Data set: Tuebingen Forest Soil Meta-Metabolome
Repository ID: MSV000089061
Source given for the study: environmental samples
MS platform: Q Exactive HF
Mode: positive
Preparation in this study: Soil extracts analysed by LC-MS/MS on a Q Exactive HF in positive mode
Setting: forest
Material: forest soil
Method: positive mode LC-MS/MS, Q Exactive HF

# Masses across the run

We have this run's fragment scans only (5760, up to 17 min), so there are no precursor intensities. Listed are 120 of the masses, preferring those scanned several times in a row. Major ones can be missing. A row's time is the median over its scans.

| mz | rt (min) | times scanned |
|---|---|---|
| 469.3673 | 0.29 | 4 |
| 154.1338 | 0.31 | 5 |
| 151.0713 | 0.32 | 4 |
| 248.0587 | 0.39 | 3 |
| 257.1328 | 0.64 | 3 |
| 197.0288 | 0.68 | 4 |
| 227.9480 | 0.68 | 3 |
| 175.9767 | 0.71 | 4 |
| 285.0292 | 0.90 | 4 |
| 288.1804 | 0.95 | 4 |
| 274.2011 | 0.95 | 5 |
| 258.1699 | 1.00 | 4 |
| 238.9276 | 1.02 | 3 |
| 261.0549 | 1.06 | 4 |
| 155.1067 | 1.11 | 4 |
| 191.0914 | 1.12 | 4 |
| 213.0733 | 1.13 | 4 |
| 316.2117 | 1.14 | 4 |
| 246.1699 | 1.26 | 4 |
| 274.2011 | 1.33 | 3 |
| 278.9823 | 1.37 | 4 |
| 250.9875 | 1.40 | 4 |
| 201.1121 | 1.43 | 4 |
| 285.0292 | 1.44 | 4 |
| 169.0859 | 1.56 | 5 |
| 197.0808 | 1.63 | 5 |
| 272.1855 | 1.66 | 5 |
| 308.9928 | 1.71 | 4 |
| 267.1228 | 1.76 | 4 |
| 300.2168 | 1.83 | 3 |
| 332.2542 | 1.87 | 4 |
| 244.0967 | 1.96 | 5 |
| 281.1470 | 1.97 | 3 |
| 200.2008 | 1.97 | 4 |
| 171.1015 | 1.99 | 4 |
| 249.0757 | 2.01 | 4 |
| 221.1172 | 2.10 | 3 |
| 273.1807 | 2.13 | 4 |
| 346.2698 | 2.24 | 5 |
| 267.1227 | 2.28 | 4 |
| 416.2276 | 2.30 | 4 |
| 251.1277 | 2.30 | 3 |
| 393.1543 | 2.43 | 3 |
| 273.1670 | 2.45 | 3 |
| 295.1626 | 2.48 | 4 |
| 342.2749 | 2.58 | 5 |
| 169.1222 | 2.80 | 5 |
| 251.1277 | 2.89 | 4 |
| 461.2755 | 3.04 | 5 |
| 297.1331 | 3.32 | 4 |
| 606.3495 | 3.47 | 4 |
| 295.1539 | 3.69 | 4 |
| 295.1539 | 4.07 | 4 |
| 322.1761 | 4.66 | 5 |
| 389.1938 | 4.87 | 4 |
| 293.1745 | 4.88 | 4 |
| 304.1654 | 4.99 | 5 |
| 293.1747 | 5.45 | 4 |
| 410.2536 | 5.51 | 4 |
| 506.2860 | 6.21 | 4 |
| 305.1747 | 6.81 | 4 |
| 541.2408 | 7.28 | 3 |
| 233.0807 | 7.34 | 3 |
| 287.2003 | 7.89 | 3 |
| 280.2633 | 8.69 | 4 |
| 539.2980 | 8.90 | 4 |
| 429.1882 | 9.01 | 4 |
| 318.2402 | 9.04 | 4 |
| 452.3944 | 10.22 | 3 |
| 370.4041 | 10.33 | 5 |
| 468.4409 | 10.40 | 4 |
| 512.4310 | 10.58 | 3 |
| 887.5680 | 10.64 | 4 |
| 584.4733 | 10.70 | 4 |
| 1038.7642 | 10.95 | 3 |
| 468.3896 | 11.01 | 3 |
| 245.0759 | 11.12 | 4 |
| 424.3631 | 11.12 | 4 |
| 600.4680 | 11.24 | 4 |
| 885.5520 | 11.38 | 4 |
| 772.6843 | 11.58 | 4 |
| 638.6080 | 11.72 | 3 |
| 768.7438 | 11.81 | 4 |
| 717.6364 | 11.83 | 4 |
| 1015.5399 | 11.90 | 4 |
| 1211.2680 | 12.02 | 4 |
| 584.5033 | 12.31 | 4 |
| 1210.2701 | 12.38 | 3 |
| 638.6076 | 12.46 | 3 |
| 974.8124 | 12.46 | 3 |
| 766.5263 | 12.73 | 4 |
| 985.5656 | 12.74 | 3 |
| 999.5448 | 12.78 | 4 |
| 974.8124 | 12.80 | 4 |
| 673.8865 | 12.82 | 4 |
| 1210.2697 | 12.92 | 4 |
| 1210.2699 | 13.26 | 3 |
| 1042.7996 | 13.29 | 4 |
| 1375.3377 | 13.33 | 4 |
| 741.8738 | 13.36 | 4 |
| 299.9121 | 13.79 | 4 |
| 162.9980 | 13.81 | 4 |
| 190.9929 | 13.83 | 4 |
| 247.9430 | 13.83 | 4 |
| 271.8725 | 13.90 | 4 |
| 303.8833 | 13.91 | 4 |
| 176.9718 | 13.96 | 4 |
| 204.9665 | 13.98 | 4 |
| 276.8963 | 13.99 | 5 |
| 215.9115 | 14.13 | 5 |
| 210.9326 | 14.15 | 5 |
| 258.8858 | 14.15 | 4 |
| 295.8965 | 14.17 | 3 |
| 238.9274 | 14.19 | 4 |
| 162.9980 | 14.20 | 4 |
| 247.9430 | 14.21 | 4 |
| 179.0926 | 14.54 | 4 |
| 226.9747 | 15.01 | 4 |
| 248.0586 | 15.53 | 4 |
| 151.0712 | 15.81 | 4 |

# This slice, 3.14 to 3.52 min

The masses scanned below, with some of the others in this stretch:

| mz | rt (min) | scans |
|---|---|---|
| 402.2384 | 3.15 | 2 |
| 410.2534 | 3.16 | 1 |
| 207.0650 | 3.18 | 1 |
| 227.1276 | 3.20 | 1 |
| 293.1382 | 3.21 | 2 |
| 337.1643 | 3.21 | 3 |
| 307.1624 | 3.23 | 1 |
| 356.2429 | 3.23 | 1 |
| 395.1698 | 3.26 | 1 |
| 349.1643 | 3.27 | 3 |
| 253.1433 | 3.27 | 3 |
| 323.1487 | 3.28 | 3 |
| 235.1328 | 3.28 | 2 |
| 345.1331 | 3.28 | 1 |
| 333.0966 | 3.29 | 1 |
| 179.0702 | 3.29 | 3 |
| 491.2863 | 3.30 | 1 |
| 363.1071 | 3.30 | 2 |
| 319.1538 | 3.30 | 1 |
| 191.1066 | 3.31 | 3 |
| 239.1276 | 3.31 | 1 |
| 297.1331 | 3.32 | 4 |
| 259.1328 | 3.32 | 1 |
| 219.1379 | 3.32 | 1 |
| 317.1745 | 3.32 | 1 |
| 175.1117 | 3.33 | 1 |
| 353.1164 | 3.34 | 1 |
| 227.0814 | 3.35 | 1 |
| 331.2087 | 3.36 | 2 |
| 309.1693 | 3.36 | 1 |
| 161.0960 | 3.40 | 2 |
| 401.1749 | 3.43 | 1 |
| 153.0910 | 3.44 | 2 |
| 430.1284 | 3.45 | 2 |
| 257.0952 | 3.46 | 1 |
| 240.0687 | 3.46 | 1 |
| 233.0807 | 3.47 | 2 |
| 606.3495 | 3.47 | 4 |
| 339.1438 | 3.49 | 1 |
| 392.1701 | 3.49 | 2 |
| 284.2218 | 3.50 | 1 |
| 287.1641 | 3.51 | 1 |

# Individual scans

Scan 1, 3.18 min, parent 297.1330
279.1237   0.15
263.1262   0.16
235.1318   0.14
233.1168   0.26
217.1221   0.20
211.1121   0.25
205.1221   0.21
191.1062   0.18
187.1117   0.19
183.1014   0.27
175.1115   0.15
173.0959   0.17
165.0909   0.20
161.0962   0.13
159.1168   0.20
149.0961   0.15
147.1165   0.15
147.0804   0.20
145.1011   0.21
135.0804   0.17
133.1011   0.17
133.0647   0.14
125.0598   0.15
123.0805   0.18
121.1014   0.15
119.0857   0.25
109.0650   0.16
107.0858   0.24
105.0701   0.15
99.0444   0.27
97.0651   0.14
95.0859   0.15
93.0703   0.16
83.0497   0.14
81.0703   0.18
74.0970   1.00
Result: Ion C15H21O6+, likely [M+H]+ of C15H20O6; structure open.
Fragment ions: 279.1237 C15H19O5+ (H2O lost); 233.1168 C14H17O3+ (CH2O2 + H2O lost); 217.1221 C14H17O2+ (CH4O4 lost); 205.1221 C13H17O2+ (C2H4O4 lost); 191.1062 C12H15O2+; 187.1117 C13H15O+; 183.1014 C10H15O3+; 175.1115 C12H15O+; 173.0959 C12H13O+; 165.0909 C10H13O2+; 161.0962 C11H13O+; 147.1165 C11H15+; 133.0647 C9H9O+; 125.0598 C7H9O2+; 119.0857 C9H11+; 109.0650 C7H9O+; 107.0858 C8H11+; 105.0701 C8H9+; 99.0444 C5H7O2+; 97.0651 C6H9O+; 95.0859 C7H11+; 93.0703 C7H9+; 83.0497 C5H7O+; 81.0703 C6H9+

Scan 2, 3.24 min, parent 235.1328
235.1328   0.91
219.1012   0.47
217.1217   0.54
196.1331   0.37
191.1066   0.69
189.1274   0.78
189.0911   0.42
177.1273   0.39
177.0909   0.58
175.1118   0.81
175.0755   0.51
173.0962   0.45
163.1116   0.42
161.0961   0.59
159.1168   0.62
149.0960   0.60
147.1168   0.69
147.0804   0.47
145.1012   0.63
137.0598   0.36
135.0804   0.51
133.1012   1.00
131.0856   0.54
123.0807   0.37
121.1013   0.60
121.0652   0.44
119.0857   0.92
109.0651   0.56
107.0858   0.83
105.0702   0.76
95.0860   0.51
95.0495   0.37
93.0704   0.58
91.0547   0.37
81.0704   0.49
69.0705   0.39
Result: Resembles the [M+H-H2O]+ spectrum of artemisinin (CC1CCC2C(C)C(=O)OC3OC4(C)CCC1C32OO4, m/z 265.1434); the precursor differs by -CH2O. Ion formula C14H19O3+. Treat the relationship as a lead only.
Fragment ions: 235.1328 C14H19O3+ (precursor); 191.1066 C12H15O2+ (C2H4O lost); 189.1274 C13H17O+ (CH2O2 lost); 189.0911 C12H13O2+ (C2H6O lost); 177.1273 C12H17O+ (C2H2O2 lost); 177.0909 C11H13O2+ (C3H6O lost); 175.1118 C12H15O+ (C2H4O2 lost); 173.0962 C12H13O+ (C2H6O2 lost); 163.1116 C11H15O+ (C3H4O2 lost); 161.0961 C11H13O+ (C3H6O2 lost); 147.1168 C11H15+ (C3H4O3 lost); 121.0652 C8H9O+; 119.0857 C9H11+; 109.0651 C7H9O+; 107.0858 C8H11+; 105.0702 C8H9+; 95.0860 C7H11+; 95.0495 C6H7O+; 93.0704 C7H9+; 91.0547 C7H7+; 81.0704 C6H9+

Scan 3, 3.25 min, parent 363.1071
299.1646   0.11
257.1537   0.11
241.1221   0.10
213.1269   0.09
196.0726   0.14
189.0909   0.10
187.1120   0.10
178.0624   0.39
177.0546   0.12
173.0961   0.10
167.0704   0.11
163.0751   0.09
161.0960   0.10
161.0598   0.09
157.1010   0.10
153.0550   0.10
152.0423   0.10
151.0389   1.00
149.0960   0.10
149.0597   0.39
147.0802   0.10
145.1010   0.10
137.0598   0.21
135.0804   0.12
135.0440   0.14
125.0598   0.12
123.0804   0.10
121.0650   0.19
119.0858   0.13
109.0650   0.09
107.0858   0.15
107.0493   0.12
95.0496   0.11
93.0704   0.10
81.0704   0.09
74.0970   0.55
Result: Ion C18H19O8+, likely [M+H]+ of C18H18O8; structure open.
Fragment ions: 241.1221 C16H17O2+; 196.0726 C10H12O4+•; 189.0909 C12H13O2+; 187.1120 C13H15O+; 178.0624 C10H10O3+•; 177.0546 C10H9O3+; 173.0961 C12H13O+; 167.0704 C9H11O3+; 163.0751 C10H11O2+; 161.0960 C11H13O+; 161.0598 C10H9O2+; 157.1010 C12H13+; 153.0550 C8H9O3+; 151.0389 C8H7O3+; 149.0597 C9H9O2+; 137.0598 C8H9O2+; 135.0440 C8H7O2+; 125.0598 C7H9O2+; 121.0650 C8H9O+; 119.0858 C9H11+; 109.0650 C7H9O+; 107.0858 C8H11+; 107.0493 C7H7O+; 95.0496 C6H7O+; 93.0704 C7H9+; 81.0704 C6H9+
Structure candidates for C18H18O8 [M+H]+, most likely first: COc1cc(C(=O)C(CO)Oc2ccc(C(=O)O)cc2OC)ccc1O (in silico) (12%); COc1cc(C(=O)O)ccc1OC(C)Oc1ccc(C(=O)O)cc1OC (4%); other (84%)

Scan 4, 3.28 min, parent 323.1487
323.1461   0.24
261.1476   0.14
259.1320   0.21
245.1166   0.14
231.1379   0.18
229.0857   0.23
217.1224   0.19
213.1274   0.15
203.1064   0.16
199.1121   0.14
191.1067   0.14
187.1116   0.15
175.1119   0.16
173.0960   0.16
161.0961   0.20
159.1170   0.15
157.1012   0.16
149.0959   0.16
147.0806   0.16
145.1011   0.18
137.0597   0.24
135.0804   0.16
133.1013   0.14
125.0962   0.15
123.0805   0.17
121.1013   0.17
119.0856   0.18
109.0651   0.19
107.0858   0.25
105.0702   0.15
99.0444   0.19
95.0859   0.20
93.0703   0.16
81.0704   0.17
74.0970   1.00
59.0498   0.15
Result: Ion C17H23O6+, likely [M+H]+ of C17H22O6; structure open.
Fragment ions: 323.1461 C17H23O6+ (precursor); 231.1379 C15H19O2+ (C2H4O4 lost); 229.0857 C14H13O3+; 217.1224 C14H17O2+; 213.1274 C15H17O+; 203.1064 C13H15O2+; 199.1121 C14H15O+; 191.1067 C12H15O2+; 187.1116 C13H15O+; 175.1119 C12H15O+; 173.0960 C12H13O+; 161.0961 C11H13O+; 157.1012 C12H13+; 137.0597 C8H9O2+; 125.0962 C8H13O+; 119.0856 C9H11+; 109.0651 C7H9O+; 107.0858 C8H11+; 105.0702 C8H9+; 99.0444 C5H7O2+; 95.0859 C7H11+; 93.0703 C7H9+; 81.0704 C6H9+; 59.0498 C3H7O+

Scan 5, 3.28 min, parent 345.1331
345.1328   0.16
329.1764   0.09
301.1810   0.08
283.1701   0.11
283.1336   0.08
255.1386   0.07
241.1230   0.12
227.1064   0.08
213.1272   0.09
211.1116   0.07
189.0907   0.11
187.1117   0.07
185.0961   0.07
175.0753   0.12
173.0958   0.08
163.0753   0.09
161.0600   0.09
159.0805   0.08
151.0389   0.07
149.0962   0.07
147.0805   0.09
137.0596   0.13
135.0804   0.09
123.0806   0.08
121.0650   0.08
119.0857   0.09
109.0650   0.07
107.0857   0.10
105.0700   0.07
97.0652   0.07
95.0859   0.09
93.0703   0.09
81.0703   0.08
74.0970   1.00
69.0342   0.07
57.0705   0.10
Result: Best ion formula, uncertain: C19H21O6+. Much of the strong signal is not assigned to this ion.

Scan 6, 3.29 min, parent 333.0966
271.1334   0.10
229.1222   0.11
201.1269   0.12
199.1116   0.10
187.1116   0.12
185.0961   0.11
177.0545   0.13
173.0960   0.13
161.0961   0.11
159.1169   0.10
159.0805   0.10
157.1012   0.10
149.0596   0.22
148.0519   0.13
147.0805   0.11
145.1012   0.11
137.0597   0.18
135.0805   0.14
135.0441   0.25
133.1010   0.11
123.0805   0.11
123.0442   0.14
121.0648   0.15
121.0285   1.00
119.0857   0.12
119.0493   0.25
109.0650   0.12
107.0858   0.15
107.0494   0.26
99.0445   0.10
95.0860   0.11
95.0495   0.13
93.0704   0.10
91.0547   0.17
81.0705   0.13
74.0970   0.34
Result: Best ion formula, uncertain: C17H17O7+.
Fragment ions: 201.1269 C14H17O+; 199.1116 C14H15O+; 187.1116 C13H15O+; 185.0961 C13H13O+; 177.0545 C10H9O3+; 173.0960 C12H13O+; 161.0961 C11H13O+; 159.0805 C11H11O+; 157.1012 C12H13+; 149.0596 C9H9O2+; 148.0519 C9H8O2+•; 137.0597 C8H9O2+; 135.0441 C8H7O2+; 123.0442 C7H7O2+; 121.0648 C8H9O+; 121.0285 C7H5O2+; 119.0857 C9H11+; 119.0493 C8H7O+; 109.0650 C7H9O+; 107.0858 C8H11+; 107.0494 C7H7O+; 99.0445 C5H7O2+; 95.0860 C7H11+; 95.0495 C6H7O+; 93.0704 C7H9+; 91.0547 C7H7+; 81.0705 C6H9+

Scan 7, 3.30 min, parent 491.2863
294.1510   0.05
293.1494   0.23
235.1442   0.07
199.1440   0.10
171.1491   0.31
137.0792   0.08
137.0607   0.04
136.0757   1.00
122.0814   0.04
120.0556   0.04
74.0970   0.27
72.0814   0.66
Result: Low-mass fragments fit 136.0757 C8H10NO+, 74.0970 C4H12N+, 72.0814 C4H10N+. Commonly read as 136.0757 (tyrosine immonium), though other structures fit. Ranked ion formulas (unconfirmed): C25H39N4O6+ 0.22. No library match.

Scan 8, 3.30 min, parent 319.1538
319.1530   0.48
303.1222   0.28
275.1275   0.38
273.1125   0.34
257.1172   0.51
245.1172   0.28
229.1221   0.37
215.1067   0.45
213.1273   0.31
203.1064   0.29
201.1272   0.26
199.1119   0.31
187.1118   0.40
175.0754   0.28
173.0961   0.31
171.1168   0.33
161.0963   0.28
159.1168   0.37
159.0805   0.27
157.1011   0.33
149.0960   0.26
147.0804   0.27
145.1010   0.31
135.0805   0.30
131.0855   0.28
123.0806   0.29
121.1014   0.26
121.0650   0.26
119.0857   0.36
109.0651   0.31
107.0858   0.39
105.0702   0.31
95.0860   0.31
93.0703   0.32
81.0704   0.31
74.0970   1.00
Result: The ion is C18H23O5+.
Fragment ions: 319.1530 C18H23O5+ (precursor); 275.1275 C16H19O4+ (C2H4O lost); 273.1125 C16H17O4+ (C2H6O lost); 257.1172 C16H17O3+ (C2H6O2 lost); 245.1172 C15H17O3+ (C3H6O2 lost); 229.1221 C15H17O2+ (C3H6O3 lost); 215.1067 C14H15O2+; 213.1273 C15H17O+; 203.1064 C13H15O2+; 201.1272 C14H17O+; 199.1119 C14H15O+; 187.1118 C13H15O+; 175.0754 C11H11O2+; 173.0961 C12H13O+; 171.1168 C13H15+; 161.0963 C11H13O+; 159.0805 C11H11O+; 157.1011 C12H13+; 121.0650 C8H9O+; 119.0857 C9H11+; 109.0651 C7H9O+; 107.0858 C8H11+; 105.0702 C8H9+; 95.0860 C7H11+; 93.0703 C7H9+; 81.0704 C6H9+

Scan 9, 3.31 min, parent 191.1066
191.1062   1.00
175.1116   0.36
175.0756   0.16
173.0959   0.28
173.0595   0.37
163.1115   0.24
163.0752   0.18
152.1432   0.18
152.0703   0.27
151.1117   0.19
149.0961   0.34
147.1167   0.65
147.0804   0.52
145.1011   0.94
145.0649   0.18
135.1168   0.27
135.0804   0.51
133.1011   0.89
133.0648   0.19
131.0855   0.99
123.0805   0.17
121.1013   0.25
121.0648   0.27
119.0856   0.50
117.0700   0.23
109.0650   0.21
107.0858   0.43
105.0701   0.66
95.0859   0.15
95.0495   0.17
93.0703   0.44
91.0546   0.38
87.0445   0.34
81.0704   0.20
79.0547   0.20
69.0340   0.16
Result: The ion is C12H15O2+.
Fragment ions: 191.1062 C12H15O2+ (precursor); 175.0756 C11H11O2+ (CH4 lost); 173.0959 C12H13O+ (H2O lost); 163.1115 C11H15O+ (CO lost); 163.0752 C10H11O2+ (C2H4 lost); 147.1167 C11H15+ (CO2 lost); 145.0649 C10H9O+ (C2H6O lost); 135.1168 C10H15+ (C2O2 lost); 133.0648 C9H9O+ (C3H6O lost); 121.0648 C8H9O+ (C4H6O lost); 119.0856 C9H11+ (C3H4O2 lost); 117.0700 C9H9+ (C3H6O2 lost); 109.0650 C7H9O+ (C5H6O lost); 107.0858 C8H11+ (C4H4O2 lost); 105.0701 C8H9+ (C4H6O2 lost); 95.0859 C7H11+ (C5H4O2 lost); 95.0495 C6H7O+ (C6H8O lost); 93.0703 C7H9+ (C5H6O2 lost); 91.0546 C7H7+; 87.0445 C4H7O2+; 81.0704 C6H9+; 79.0547 C6H7+; 69.0340 C4H5O+

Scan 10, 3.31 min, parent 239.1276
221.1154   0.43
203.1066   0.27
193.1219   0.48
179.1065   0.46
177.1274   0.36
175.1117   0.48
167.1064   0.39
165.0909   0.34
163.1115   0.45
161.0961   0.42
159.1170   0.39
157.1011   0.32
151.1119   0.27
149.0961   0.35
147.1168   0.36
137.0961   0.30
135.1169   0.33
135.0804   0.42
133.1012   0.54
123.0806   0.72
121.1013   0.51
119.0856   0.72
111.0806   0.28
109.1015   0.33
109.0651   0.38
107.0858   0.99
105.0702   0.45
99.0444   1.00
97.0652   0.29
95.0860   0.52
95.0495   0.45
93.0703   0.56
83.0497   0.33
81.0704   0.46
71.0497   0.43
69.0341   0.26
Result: The ion is C13H19O4+.
Fragment ions: 203.1066 C13H15O2+ (2 H2O lost); 193.1219 C12H17O2+ (CH2O2 lost); 179.1065 C11H15O2+ (C2H4O2 lost); 177.1274 C12H17O+ (CH2O3 lost); 175.1117 C12H15O+ (CH2O2 + H2O lost); 167.1064 C10H15O2+ (C3H4O2 lost); 165.0909 C10H13O2+ (C3H6O2 lost); 163.1115 C11H15O+ (C2H4O3 lost); 161.0961 C11H13O+ (C2H6O3 lost); 157.1011 C12H13+; 151.1119 C10H15O+ (C3H4O3 lost); 147.1168 C11H15+ (C2H4O4 lost); 137.0961 C9H13O+; 135.1169 C10H15+; 119.0856 C9H11+; 111.0806 C7H11O+; 109.1015 C8H13+; 109.0651 C7H9O+; 107.0858 C8H11+; 105.0702 C8H9+; 99.0444 C5H7O2+; 97.0652 C6H9O+; 95.0860 C7H11+; 95.0495 C6H7O+; 93.0703 C7H9+; 83.0497 C5H7O+; 81.0704 C6H9+; 71.0497 C4H7O+; 69.0341 C4H5O+

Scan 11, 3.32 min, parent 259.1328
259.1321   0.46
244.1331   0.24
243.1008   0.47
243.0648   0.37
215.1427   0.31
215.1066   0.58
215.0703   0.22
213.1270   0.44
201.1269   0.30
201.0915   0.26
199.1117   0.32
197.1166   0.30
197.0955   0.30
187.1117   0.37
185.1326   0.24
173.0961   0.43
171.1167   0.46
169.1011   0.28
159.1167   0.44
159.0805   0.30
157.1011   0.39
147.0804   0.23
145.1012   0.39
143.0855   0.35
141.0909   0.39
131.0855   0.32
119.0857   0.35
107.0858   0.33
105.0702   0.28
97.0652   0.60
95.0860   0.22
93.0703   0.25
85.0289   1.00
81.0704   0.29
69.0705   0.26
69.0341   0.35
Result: Best ion formula, uncertain: C16H19O3+.
Fragment ions: 259.1321 C16H19O3+ (precursor); 215.1427 C15H19O+ (CO2 lost); 215.1066 C14H15O2+ (C2H4O lost); 215.0703 C13H11O3+ (C3H8 lost); 213.1270 C15H17O+ (CH2O2 lost); 201.1269 C14H17O+ (C2H2O2 lost); 201.0915 C13H13O2+ (C3H6O lost); 199.1117 C14H15O+ (C2H4O2 lost); 187.1117 C13H15O+ (C3H4O2 lost); 185.1326 C14H17+ (C2H2O3 lost); 173.0961 C12H13O+ (C4H6O2 lost); 171.1167 C13H15+ (C3H4O3 lost); 169.1011 C13H13+ (C3H6O3 lost); 159.0805 C11H11O+; 157.1011 C12H13+; 143.0855 C11H11+; 141.0909 C8H13O2+; 119.0857 C9H11+; 107.0858 C8H11+; 105.0702 C8H9+; 97.0652 C6H9O+; 95.0860 C7H11+; 93.0703 C7H9+; 85.0289 C4H5O2+; 81.0704 C6H9+; 69.0705 C5H9+; 69.0341 C4H5O+

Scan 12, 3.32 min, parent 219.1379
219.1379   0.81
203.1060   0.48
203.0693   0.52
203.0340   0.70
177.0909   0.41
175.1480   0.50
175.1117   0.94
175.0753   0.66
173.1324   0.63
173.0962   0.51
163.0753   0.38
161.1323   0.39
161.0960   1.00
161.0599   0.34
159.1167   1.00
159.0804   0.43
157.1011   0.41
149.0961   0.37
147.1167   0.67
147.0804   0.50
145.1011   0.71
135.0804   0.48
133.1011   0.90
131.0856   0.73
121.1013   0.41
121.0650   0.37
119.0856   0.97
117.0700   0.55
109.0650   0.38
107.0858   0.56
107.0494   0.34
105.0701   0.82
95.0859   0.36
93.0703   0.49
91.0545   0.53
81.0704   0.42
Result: The ion is C14H19O2+.
Fragment ions: 219.1379 C14H19O2+ (precursor); 177.0909 C11H13O2+ (C3H6 lost); 175.1480 C13H19+ (CO2 lost); 175.1117 C12H15O+ (C2H4O lost); 175.0753 C11H11O2+ (C3H8 lost); 173.1324 C13H17+ (CH2O2 lost); 173.0962 C12H13O+ (C2H6O lost); 163.0753 C10H11O2+ (C4H8 lost); 161.1323 C12H17+ (C2H2O2 lost); 161.0960 C11H13O+ (C3H6O lost); 161.0599 C10H9O2+ (C4H10 lost); 159.0804 C11H11O+ (C3H8O lost); 157.1011 C12H13+ (C2H6O2 lost); 147.1167 C11H15+ (C3H4O2 lost); 121.0650 C8H9O+ (C6H10O lost); 119.0856 C9H11+; 117.0700 C9H9+; 109.0650 C7H9O+; 107.0858 C8H11+; 107.0494 C7H7O+; 105.0701 C8H9+; 95.0859 C7H11+; 93.0703 C7H9+; 91.0545 C7H7+; 81.0704 C6H9+

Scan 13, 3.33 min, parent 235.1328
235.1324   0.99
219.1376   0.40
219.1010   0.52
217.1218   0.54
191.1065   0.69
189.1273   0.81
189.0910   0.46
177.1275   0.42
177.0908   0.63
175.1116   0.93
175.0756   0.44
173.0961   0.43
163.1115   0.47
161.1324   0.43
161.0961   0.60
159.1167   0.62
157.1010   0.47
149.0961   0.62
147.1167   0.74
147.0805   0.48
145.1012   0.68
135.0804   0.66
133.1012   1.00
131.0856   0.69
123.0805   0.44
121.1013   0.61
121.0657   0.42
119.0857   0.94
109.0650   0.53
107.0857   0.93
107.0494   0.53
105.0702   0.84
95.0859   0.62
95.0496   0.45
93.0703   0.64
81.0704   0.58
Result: Level 3: related to the [M+H-H2O]+ ion of artemisinin, CC1CCC2C(C)C(=O)OC3OC4(C)CCC1C32OO4, with -CH2O (-30.0106 Da). That gives C14H19O3+. Treat the relationship as a lead only.
Fragment ions: 235.1324 C14H19O3+ (precursor); 191.1065 C12H15O2+ (C2H4O lost); 189.1273 C13H17O+ (CH2O2 lost); 189.0910 C12H13O2+ (C2H6O lost); 177.1275 C12H17O+ (C2H2O2 lost); 177.0908 C11H13O2+ (C3H6O lost); 175.1116 C12H15O+ (C2H4O2 lost); 173.0961 C12H13O+ (C2H6O2 lost); 163.1115 C11H15O+ (C3H4O2 lost); 161.1324 C12H17+ (C2H2O3 lost); 161.0961 C11H13O+ (C3H6O2 lost); 157.1010 C12H13+ (C2H6O3 lost); 147.1167 C11H15+ (C3H4O3 lost); 121.0657 C8H9O+; 119.0857 C9H11+; 109.0650 C7H9O+; 107.0857 C8H11+; 105.0702 C8H9+; 95.0859 C7H11+; 95.0496 C6H7O+; 93.0703 C7H9+; 81.0704 C6H9+

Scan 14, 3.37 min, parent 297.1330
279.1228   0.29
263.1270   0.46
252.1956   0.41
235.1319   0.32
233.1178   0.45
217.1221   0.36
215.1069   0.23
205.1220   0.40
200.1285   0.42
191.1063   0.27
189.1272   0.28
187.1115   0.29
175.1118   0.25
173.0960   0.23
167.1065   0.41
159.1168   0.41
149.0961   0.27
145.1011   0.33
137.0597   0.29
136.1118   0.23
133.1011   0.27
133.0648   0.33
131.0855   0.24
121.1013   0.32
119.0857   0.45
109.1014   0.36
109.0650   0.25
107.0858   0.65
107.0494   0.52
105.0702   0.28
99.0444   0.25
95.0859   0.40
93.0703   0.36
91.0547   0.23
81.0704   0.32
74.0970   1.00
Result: Ion C15H21O6+, likely [M+H]+ of C15H20O6; structure open.
Fragment ions: 279.1228 C15H19O5+ (H2O lost); 233.1178 C14H17O3+ (CH2O2 + H2O lost); 217.1221 C14H17O2+ (CH4O4 lost); 215.1069 C14H15O2+; 205.1220 C13H17O2+ (C2H4O4 lost); 191.1063 C12H15O2+; 189.1272 C13H17O+; 187.1115 C13H15O+; 175.1118 C12H15O+; 173.0960 C12H13O+; 167.1065 C10H15O2+; 137.0597 C8H9O2+; 133.0648 C9H9O+; 119.0857 C9H11+; 109.1014 C8H13+; 109.0650 C7H9O+; 107.0858 C8H11+; 107.0494 C7H7O+; 105.0702 C8H9+; 99.0444 C5H7O2+; 95.0859 C7H11+; 93.0703 C7H9+; 91.0547 C7H7+; 81.0704 C6H9+

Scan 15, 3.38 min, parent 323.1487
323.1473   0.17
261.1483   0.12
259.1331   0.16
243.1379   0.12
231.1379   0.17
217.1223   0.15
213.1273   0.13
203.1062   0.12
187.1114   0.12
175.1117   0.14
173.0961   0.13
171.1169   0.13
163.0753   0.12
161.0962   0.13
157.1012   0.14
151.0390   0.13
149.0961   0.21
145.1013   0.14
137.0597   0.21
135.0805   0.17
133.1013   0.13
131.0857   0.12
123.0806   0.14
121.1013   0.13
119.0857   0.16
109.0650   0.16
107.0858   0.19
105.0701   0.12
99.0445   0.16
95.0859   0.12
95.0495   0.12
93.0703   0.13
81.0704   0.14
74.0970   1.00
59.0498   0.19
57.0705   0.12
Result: Ion C17H23O6+, likely [M+H]+ of C17H22O6; structure open.
Fragment ions: 323.1473 C17H23O6+ (precursor); 261.1483 C16H21O3+ (CH2O3 lost); 259.1331 C16H19O3+ (CH2O2 + H2O lost); 243.1379 C16H19O2+ (CH4O4 lost); 231.1379 C15H19O2+ (C2H4O4 lost); 217.1223 C14H17O2+; 213.1273 C15H17O+; 203.1062 C13H15O2+; 187.1114 C13H15O+; 175.1117 C12H15O+; 173.0961 C12H13O+; 171.1169 C13H15+; 163.0753 C10H11O2+; 161.0962 C11H13O+; 157.1012 C12H13+; 151.0390 C8H7O3+; 137.0597 C8H9O2+; 119.0857 C9H11+; 109.0650 C7H9O+; 107.0858 C8H11+; 105.0701 C8H9+; 99.0445 C5H7O2+; 95.0859 C7H11+; 95.0495 C6H7O+; 93.0703 C7H9+; 81.0704 C6H9+; 59.0498 C3H7O+; 57.0705 C4H9+

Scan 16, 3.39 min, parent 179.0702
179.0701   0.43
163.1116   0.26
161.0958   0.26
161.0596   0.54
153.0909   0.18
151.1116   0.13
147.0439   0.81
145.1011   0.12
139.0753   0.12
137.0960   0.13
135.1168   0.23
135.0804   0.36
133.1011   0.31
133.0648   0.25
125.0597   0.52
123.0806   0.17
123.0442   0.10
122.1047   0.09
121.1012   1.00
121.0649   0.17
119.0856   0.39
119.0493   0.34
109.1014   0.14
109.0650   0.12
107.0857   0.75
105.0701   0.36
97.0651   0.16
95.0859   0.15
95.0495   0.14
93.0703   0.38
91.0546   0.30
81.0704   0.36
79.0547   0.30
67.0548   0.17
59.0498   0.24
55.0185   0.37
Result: Ion C10H11O3+, likely [M+H]+ of C10H10O3; structure open.
Fragment ions: 179.0701 C10H11O3+ (precursor); 161.0596 C10H9O2+ (H2O lost); 147.0439 C9H7O2+ (CH4O lost); 133.0648 C9H9O+ (CH2O2 lost); 125.0597 C7H9O2+ (C3H2O lost); 123.0442 C7H7O2+ (C3H4O lost); 121.0649 C8H9O+ (C2H2O2 lost); 119.0493 C8H7O+ (C2H4O2 lost); 109.0650 C7H9O+ (C3H2O2 lost); 107.0857 C8H11+ (C2O3 lost); 105.0701 C8H9+ (C2H2O3 lost); 97.0651 C6H9O+ (C4H2O2 lost); 95.0859 C7H11+ (C3O3 lost); 95.0495 C6H7O+ (C4H4O2 lost); 93.0703 C7H9+ (C3H2O3 lost); 91.0546 C7H7+ (C3H4O3 lost); 81.0704 C6H9+ (C4H2O3 lost); 79.0547 C6H7+; 67.0548 C5H7+; 59.0498 C3H7O+; 55.0185 C3H3O+

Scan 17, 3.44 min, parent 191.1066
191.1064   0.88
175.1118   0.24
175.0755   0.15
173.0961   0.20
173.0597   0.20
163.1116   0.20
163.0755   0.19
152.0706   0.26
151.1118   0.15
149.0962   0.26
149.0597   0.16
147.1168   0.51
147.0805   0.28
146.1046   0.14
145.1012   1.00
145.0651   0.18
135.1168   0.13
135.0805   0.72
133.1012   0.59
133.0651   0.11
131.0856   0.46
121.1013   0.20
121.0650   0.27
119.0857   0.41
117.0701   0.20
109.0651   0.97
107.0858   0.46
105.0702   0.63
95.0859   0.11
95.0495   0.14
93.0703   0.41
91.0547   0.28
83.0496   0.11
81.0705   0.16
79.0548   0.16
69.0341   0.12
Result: The ion is C12H15O2+.
Fragment ions: 191.1064 C12H15O2+ (precursor); 175.0755 C11H11O2+ (CH4 lost); 173.0961 C12H13O+ (H2O lost); 163.1116 C11H15O+ (CO lost); 163.0755 C10H11O2+ (C2H4 lost); 149.0597 C9H9O2+ (C3H6 lost); 147.1168 C11H15+ (CO2 lost); 145.0651 C10H9O+ (C2H6O lost); 135.1168 C10H15+ (C2O2 lost); 133.0651 C9H9O+ (C3H6O lost); 121.0650 C8H9O+ (C4H6O lost); 119.0857 C9H11+ (C3H4O2 lost); 117.0701 C9H9+ (C3H6O2 lost); 109.0651 C7H9O+ (C5H6O lost); 107.0858 C8H11+ (C4H4O2 lost); 105.0702 C8H9+ (C4H6O2 lost); 95.0859 C7H11+ (C5H4O2 lost); 95.0495 C6H7O+ (C6H8O lost); 93.0703 C7H9+ (C5H6O2 lost); 91.0547 C7H7+; 83.0496 C5H7O+; 81.0705 C6H9+; 79.0548 C6H7+; 69.0341 C4H5O+

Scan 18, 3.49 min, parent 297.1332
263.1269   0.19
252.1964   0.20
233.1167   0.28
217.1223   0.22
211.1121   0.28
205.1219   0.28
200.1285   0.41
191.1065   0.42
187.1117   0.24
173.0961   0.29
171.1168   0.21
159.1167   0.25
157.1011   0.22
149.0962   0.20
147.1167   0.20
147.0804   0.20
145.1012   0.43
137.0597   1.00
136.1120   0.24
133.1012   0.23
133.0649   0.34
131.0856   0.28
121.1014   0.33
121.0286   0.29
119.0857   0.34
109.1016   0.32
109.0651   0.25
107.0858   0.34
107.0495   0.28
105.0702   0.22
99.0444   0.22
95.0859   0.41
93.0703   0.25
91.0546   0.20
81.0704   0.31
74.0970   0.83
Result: Ion C15H21O6+, likely [M+H]+ of C15H20O6; structure open.
Fragment ions: 217.1223 C14H17O2+ (CH4O4 lost); 205.1219 C13H17O2+ (C2H4O4 lost); 191.1065 C12H15O2+; 187.1117 C13H15O+; 173.0961 C12H13O+; 171.1168 C13H15+; 157.1011 C12H13+; 147.1167 C11H15+; 137.0597 C8H9O2+; 133.0649 C9H9O+; 121.0286 C7H5O2+; 119.0857 C9H11+; 109.1016 C8H13+; 109.0651 C7H9O+; 107.0858 C8H11+; 107.0495 C7H7O+; 105.0702 C8H9+; 99.0444 C5H7O2+; 95.0859 C7H11+; 93.0703 C7H9+; 91.0546 C7H7+; 81.0704 C6H9+

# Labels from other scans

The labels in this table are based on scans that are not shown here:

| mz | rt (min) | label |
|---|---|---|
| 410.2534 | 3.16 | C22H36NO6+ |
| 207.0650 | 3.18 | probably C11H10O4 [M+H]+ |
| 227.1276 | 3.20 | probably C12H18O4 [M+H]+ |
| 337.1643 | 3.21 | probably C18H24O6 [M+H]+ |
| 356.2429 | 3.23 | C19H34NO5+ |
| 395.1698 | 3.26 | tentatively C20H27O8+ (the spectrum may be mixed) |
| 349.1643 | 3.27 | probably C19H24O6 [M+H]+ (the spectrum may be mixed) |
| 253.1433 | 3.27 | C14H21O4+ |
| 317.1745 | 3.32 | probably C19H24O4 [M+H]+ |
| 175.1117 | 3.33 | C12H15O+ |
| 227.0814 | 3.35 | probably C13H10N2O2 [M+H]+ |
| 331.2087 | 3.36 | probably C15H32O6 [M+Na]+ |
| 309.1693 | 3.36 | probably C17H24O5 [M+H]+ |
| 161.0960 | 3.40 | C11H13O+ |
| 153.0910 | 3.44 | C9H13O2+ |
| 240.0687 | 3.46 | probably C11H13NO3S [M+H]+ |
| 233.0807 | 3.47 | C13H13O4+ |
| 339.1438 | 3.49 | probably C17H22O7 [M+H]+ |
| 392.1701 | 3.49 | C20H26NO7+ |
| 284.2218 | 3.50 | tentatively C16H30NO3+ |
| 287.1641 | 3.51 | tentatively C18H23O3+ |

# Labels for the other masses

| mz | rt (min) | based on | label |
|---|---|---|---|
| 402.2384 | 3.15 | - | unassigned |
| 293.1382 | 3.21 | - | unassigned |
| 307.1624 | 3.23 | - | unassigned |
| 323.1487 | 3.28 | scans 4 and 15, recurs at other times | probably C17H22O6 [M+H]+ (perhaps background, or a peak's tail) |
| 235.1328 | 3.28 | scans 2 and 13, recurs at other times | C14H19O3+ (perhaps background, or a peak's tail) |
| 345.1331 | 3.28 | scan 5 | tentatively C19H21O6+ (the spectrum may be mixed) |
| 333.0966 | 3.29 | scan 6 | tentatively C17H17O7+ |
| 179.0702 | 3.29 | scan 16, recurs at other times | probably C10H10O3 [M+H]+ (perhaps background, or a peak's tail) |
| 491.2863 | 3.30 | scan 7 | unassigned |
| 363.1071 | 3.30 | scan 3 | probably C18H18O8 [M+H]+ |
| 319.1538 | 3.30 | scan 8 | C18H23O5+ |
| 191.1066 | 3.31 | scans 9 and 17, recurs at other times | C12H15O2+ (perhaps background, or a peak's tail) |
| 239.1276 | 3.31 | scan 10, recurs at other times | C13H19O4+ (perhaps background, or a peak's tail) |
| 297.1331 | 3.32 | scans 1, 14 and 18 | probably C15H20O6 [M+H]+ |
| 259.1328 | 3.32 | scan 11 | tentatively C16H19O3+ |
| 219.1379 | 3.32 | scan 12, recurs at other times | C14H19O2+ (perhaps background, or a peak's tail) |
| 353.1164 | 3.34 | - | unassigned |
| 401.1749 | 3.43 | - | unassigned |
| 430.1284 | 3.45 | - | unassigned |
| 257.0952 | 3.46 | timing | probably [M+NH4]+ of the molecule that gives 240.0687 (C11H13NO3S) |
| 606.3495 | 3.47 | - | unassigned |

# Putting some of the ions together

- At 3.46 min, 2 masses probably come from one molecule, C11H13NO3S: 240.0687 [M+H]+ and 257.0952 [M+NH4]+.